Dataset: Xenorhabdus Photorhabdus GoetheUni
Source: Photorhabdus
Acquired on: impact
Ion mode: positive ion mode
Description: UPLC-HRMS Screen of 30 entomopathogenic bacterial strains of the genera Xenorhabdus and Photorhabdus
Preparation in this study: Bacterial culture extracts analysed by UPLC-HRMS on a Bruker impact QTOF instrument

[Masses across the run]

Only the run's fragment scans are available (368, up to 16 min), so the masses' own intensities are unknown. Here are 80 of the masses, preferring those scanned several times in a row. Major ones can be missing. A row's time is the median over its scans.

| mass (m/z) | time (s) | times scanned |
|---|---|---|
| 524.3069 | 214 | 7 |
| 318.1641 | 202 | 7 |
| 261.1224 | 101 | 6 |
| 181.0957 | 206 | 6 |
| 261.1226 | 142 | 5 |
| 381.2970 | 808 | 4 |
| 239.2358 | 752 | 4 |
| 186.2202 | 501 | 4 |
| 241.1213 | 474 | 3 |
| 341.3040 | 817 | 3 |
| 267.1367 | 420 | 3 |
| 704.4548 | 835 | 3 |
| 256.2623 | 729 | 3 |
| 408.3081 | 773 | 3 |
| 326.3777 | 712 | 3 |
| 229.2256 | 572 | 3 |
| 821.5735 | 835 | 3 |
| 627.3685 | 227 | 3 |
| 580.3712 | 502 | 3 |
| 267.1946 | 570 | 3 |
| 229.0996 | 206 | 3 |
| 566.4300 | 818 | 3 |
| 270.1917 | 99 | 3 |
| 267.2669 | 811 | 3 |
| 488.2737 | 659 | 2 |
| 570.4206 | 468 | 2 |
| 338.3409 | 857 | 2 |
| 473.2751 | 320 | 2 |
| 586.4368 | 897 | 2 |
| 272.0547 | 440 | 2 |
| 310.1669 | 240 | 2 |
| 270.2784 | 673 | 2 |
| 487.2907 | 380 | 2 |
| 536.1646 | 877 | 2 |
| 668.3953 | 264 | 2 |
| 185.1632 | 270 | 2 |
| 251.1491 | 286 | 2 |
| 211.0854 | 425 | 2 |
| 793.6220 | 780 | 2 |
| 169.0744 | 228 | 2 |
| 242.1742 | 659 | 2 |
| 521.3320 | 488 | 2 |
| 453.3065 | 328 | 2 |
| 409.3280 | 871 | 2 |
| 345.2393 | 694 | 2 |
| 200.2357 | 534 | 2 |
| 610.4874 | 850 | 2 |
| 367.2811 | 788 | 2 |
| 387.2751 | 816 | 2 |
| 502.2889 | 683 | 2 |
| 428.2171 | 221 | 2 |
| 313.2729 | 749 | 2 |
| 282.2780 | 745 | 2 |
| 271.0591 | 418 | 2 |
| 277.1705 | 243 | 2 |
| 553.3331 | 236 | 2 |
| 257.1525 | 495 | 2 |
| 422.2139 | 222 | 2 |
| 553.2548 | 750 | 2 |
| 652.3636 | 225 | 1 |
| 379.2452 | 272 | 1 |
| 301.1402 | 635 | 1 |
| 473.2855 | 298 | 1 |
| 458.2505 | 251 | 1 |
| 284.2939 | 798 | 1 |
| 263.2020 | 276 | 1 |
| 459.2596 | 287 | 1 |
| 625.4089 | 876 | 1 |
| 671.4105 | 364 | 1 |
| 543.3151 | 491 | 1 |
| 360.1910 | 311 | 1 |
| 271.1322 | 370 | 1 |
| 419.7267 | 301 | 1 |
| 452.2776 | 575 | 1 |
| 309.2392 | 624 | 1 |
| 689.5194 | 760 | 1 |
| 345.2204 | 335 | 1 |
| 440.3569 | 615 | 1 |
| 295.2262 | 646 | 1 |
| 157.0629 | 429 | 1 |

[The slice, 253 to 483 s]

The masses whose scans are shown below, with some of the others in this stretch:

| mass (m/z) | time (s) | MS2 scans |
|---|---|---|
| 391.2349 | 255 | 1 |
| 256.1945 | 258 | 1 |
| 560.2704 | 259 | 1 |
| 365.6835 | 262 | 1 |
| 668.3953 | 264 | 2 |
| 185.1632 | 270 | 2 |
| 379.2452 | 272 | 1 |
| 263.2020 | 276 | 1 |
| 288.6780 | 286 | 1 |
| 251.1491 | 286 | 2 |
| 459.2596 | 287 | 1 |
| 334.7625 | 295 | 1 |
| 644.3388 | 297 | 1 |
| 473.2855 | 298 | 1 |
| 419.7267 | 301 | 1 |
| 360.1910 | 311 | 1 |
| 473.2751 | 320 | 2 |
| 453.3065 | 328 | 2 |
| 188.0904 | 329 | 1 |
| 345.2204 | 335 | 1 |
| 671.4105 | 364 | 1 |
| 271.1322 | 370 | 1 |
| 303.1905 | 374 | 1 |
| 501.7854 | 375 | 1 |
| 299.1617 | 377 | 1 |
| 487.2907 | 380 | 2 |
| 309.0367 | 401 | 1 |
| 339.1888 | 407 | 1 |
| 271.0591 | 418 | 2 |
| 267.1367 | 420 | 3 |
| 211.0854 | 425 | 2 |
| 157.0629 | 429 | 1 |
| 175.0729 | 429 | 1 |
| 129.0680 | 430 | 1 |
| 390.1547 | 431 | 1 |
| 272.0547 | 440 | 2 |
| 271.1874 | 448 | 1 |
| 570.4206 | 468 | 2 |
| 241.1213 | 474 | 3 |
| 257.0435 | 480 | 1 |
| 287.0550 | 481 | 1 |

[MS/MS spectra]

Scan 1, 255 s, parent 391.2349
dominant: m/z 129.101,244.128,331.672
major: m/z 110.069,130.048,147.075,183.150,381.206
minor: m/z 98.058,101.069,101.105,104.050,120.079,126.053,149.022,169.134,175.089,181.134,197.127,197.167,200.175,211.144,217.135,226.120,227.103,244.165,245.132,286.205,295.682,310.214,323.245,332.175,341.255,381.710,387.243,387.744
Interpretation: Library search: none. No formula scored well. Fragments with one fitting formula: 101.105 C5H13N2+, 101.069 C4H9N2O+.

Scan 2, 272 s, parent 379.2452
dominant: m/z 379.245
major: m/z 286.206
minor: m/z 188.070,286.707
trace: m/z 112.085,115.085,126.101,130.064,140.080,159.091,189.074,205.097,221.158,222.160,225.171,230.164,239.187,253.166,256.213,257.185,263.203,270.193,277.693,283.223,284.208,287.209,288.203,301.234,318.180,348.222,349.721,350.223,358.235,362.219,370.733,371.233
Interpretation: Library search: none. No formula scored well.

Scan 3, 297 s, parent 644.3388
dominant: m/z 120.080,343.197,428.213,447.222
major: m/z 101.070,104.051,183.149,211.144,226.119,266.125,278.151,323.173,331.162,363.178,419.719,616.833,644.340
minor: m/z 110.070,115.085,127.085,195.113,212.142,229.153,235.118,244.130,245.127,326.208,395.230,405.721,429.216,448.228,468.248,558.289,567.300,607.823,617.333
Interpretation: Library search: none. No formula scored well. Fragments with one fitting formula: 115.085 C5H11N2O+, 101.070 C4H9N2O+.

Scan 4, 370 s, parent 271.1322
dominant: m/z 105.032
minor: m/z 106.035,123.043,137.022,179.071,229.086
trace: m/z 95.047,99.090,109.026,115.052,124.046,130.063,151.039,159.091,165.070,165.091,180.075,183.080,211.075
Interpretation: Tentative composition C15H20NaO3+.
Peaks:
- 123.043: C7H7O2+
- 137.022: C7H5O3+
- 179.071: C10H11O3+ (loss of C5H9Na)

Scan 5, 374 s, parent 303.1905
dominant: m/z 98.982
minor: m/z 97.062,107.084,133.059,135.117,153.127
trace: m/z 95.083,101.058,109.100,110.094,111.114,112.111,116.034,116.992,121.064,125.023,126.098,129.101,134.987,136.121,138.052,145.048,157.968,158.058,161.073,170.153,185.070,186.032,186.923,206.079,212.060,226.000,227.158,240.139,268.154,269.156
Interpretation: Composition C14H27N2O5+; not identified further. A better scan would help confirm this. Some main peaks are unassigned, so the spectrum may be mixed.

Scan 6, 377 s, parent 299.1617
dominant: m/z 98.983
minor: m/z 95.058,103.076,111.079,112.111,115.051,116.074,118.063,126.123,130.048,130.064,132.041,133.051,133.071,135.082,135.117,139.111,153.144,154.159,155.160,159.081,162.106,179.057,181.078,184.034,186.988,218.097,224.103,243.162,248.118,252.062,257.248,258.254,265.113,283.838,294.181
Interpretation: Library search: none. No formula scored well. Fragments with one fitting formula: 154.159 C10H20N+, 135.117 C10H15+, 112.111 C7H14N+, 103.076 C5H11O2+.

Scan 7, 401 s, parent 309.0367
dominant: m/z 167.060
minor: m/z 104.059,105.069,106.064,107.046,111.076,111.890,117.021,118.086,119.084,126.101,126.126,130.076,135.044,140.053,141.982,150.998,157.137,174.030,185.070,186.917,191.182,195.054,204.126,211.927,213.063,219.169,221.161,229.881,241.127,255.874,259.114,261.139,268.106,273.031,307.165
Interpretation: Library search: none. No formula scored well. Fragments with one fitting formula: 118.086 C5H12NO2+.

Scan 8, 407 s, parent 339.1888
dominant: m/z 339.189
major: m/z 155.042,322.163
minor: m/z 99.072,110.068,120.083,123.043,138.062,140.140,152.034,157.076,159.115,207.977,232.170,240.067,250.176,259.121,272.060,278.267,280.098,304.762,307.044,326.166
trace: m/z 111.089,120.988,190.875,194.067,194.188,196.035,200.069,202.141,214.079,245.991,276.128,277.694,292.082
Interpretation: Tentative composition C15H28N2NaO5+.

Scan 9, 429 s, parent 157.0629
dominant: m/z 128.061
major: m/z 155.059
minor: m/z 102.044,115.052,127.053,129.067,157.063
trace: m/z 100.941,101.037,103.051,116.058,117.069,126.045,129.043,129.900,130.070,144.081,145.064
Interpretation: Composition C11H9O+; not identified further.
Peaks:
- 115.052: C9H7+ (loss of C2H2O)
- 127.053: C10H7+ (loss of CH2O)

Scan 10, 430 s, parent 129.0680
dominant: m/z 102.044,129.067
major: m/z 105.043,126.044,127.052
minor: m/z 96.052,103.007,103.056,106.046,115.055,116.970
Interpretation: Composition C10H9+; not identified further. A better scan would help confirm this.

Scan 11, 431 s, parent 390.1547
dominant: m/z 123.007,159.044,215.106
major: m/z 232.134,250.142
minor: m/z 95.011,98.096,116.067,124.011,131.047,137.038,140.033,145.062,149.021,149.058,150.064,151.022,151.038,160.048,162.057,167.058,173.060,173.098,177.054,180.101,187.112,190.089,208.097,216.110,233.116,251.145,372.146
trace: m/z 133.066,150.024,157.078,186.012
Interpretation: Likely formula C20H23NO7 ([M+H]+, ion C20H24NO7+).
Candidates for C20H23NO7 [M+H]+, with the chance of each:
- AI-77-F, CC(C)CC(NC(=O)C(O)C1C=CC(=O)O1)C1Cc2cccc(O)c2C(=O)O1: 0.24
- CC(C)CC(NC(=O)C=C1C=CC(=O)O1)C(O)Cc1cccc(O)c1C(=O)O (in silico): 0.03
- something else: 0.73
Peaks:
- 95.011: C5H3O2+
- 98.096: C6H12N+
- 131.047: C9H7O+
- 140.033: C6H6NO3+
- 145.062: C10H9O+
- 149.021: C8H5O3+
- 149.058: C9H9O2+
- 151.022: C4H7O6+
- 151.038: C8H7O3+
- 159.044: C10H7O2+
- 177.054: C10H9O3+
- 180.101: C10H14NO2+
- 187.112: C13H15O+
- 208.097: C11H14NO3+
- 215.106: C14H15O2+
- 232.134: C14H18NO2+
- 233.116: C14H17O3+
- 250.142: C14H20NO3+

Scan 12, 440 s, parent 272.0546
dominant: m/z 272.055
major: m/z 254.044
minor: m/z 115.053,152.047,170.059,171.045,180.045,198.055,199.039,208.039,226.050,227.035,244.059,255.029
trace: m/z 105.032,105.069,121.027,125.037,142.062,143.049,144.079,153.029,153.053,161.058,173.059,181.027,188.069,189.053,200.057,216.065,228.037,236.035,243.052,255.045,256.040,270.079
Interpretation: Likely formula C14H9NO5 ([M+H]+, ion C14H10NO5+).
Peaks:
- 105.032: C7H5O+
- 115.053: C9H7+
- 121.027: C7H5O2+
- 142.062: C10H8N+
- 143.049: C10H7O+
- 152.047: C11H6N+
- 170.059: C11H8NO+
- 173.059: C11H9O2+ (loss of C3HNO3)
- 188.069: C11H10NO2+ (loss of C3O3)
- 198.055: C12H8NO2+ (loss of C2H2O3)
- 199.039: C12H7O3+ (loss of C2H3NO2)
- 226.050: C13H8NO3+ (loss of CH2O2)
- 244.059: C13H10NO4+ (loss of CO)
- 254.044: C14H8NO4+ (loss of H2O)
- 272.055: C14H10NO5+ precursor

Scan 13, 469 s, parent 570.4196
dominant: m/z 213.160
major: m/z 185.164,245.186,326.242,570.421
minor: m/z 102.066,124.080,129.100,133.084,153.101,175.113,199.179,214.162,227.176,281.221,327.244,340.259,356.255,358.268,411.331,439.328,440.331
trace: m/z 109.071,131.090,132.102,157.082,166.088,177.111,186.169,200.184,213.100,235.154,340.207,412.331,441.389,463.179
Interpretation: Likely formula C29H55N5O6 ([M+H]+, ion C29H56N5O6+). Class: Carboxylic acids and derivatives.
Peaks:
- 102.066: C3H8N3O+
- 129.100: C6H13N2O+
- 153.101: C8H13N2O+
- 185.164: C10H21N2O+
- 199.179: C11H23N2O+
- 227.176: C17H23+
- 326.242: C17H32N3O3+
- 340.207: C18H30NO5+
- 340.259: C18H34N3O3+
- 356.255: C18H34N3O4+
- 358.268: C18H36N3O4+
- 570.421: C29H56N5O6+ precursor

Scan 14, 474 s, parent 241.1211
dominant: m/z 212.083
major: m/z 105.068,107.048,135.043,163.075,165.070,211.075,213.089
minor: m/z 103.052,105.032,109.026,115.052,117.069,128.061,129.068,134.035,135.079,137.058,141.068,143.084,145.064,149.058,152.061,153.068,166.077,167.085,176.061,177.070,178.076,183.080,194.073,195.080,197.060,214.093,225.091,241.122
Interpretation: The ion is best explained as C16H17O2+.
Peaks:
- 103.052: C8H7+
- 105.032: C7H5O+
- 105.068: C8H9+
- 107.048: C7H7O+
- 109.026: C6H5O2+
- 115.052: C9H7+
- 117.069: C9H9+
- 129.068: C10H9+
- 135.043: C8H7O2+
- 135.079: C9H11O+
- 137.058: C8H9O2+
- 141.068: C11H9+
- 143.084: C11H11+ (loss of C5H6O2)
- 145.064: C10H9O+ (loss of C6H8O)
- 149.058: C9H9O2+ (loss of C7H8)
- 153.068: C12H9+ (loss of C4H8O2)
- 163.075: C10H11O2+ (loss of C6H6)
- 165.070: C13H9+ (loss of C3H8O2)
- 167.085: C13H11+ (loss of C3H6O2)
- 177.070: C14H9+
- 183.080: C13H11O+ (loss of C3H6O)
- 195.080: C14H11O+ (loss of C2H6O)
- 197.060: C13H9O2+ (loss of C3H8)
- 211.075: C14H11O2+ (loss of C2H6)
- 213.089: C14H13O2+ (loss of C2H4)
- 225.091: C15H13O2+ (loss of CH4)
- 241.122: C16H17O2+ precursor

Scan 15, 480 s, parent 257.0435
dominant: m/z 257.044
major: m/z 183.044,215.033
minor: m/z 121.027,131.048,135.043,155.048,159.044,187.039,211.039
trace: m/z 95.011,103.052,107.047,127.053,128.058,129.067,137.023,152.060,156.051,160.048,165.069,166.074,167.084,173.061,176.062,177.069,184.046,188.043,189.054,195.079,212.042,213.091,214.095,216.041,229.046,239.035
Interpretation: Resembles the [M+H]+ spectrum of Emodin (Cc1cc(O)c2c(c1)C(=O)c1cc(O)cc(O)c1C2=O, m/z 271.0601); the precursor differs by -CH2. Formula C14H8O5, [M+H]+. The link is tentative.
Peaks:
- 121.027: C7H5O2+
- 127.053: C10H7+
- 137.023: C7H5O3+
- 155.048: C11H7O+
- 159.044: C10H7O2+ (loss of C4H2O3)
- 183.044: C12H7O2+ (loss of C2H2O3)
- 187.039: C11H7O3+ (loss of C3H2O2)
- 211.039: C13H7O3+ (loss of CH2O2)
- 215.033: C12H7O4+ (loss of C2H2O)
- 229.046: C13H9O4+ (loss of CO)
- 257.044: C14H9O5+ precursor

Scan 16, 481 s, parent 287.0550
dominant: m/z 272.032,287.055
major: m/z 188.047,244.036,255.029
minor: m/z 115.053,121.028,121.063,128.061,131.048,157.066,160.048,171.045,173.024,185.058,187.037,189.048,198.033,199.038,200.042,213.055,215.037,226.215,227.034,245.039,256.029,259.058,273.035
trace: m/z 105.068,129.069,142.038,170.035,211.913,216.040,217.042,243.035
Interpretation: Formula only (level 4): ion C15H11O6+; adduct uncertain.
Peaks:
- 115.053: C9H7+
- 121.028: C7H5O2+
- 131.048: C9H7O+
- 185.058: C12H9O2+
- 187.037: C11H7O3+
- 199.038: C12H7O3+ (loss of C3H4O3)
- 213.055: C13H9O3+ (loss of C2H2O3)
- 227.034: C13H7O4+ (loss of C2H4O2)
- 259.058: C14H11O5+ (loss of CO)
- 287.055: C15H11O6+ precursor

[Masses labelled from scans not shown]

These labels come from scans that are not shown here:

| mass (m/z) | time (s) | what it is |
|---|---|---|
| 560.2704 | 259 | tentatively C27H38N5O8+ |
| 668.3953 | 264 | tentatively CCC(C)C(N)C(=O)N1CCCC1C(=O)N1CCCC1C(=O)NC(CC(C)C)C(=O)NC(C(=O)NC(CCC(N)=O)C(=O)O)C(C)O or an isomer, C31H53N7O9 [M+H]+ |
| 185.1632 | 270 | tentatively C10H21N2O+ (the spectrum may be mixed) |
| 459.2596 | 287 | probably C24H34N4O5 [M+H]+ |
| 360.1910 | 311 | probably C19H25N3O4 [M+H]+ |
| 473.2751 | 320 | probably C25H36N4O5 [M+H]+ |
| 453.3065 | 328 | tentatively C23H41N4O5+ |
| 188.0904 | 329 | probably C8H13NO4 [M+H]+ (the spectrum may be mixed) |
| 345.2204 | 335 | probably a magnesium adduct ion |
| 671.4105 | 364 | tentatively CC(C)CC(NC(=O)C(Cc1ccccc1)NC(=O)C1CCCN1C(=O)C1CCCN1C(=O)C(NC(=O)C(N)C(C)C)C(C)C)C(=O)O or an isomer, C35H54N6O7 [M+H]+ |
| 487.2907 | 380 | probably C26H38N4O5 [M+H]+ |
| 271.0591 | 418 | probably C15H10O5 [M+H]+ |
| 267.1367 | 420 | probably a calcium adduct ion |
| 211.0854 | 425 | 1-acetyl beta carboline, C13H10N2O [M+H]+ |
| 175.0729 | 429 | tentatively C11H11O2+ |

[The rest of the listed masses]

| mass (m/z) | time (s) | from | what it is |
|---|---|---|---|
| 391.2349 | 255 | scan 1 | no label |
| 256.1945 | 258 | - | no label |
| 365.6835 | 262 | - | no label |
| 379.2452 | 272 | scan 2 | no label |
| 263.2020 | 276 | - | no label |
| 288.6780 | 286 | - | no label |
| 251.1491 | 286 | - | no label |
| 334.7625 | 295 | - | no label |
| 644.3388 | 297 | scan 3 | no label |
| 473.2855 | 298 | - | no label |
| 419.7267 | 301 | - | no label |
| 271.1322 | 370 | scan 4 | tentatively C15H20NaO3+ |
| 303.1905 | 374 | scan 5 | probably C14H27N2O5+ (the spectrum may be mixed) |
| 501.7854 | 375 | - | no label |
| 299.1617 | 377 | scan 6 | no label |
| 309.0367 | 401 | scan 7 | no label |
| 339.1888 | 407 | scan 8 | tentatively C15H28N2NaO5+ |
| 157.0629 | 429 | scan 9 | C11H9O+ |
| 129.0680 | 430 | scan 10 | probably C10H9+ |
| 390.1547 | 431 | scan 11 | probably C20H23NO7 [M+H]+ |
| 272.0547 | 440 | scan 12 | probably C14H9NO5 [M+H]+ |
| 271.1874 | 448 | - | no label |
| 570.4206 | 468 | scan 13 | probably C29H55N5O6 [M+H]+ |
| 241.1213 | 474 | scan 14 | C16H17O2+ |
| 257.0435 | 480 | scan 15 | probably C14H8O5 [M+H]+ |
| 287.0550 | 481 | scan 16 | C15H11O6+ |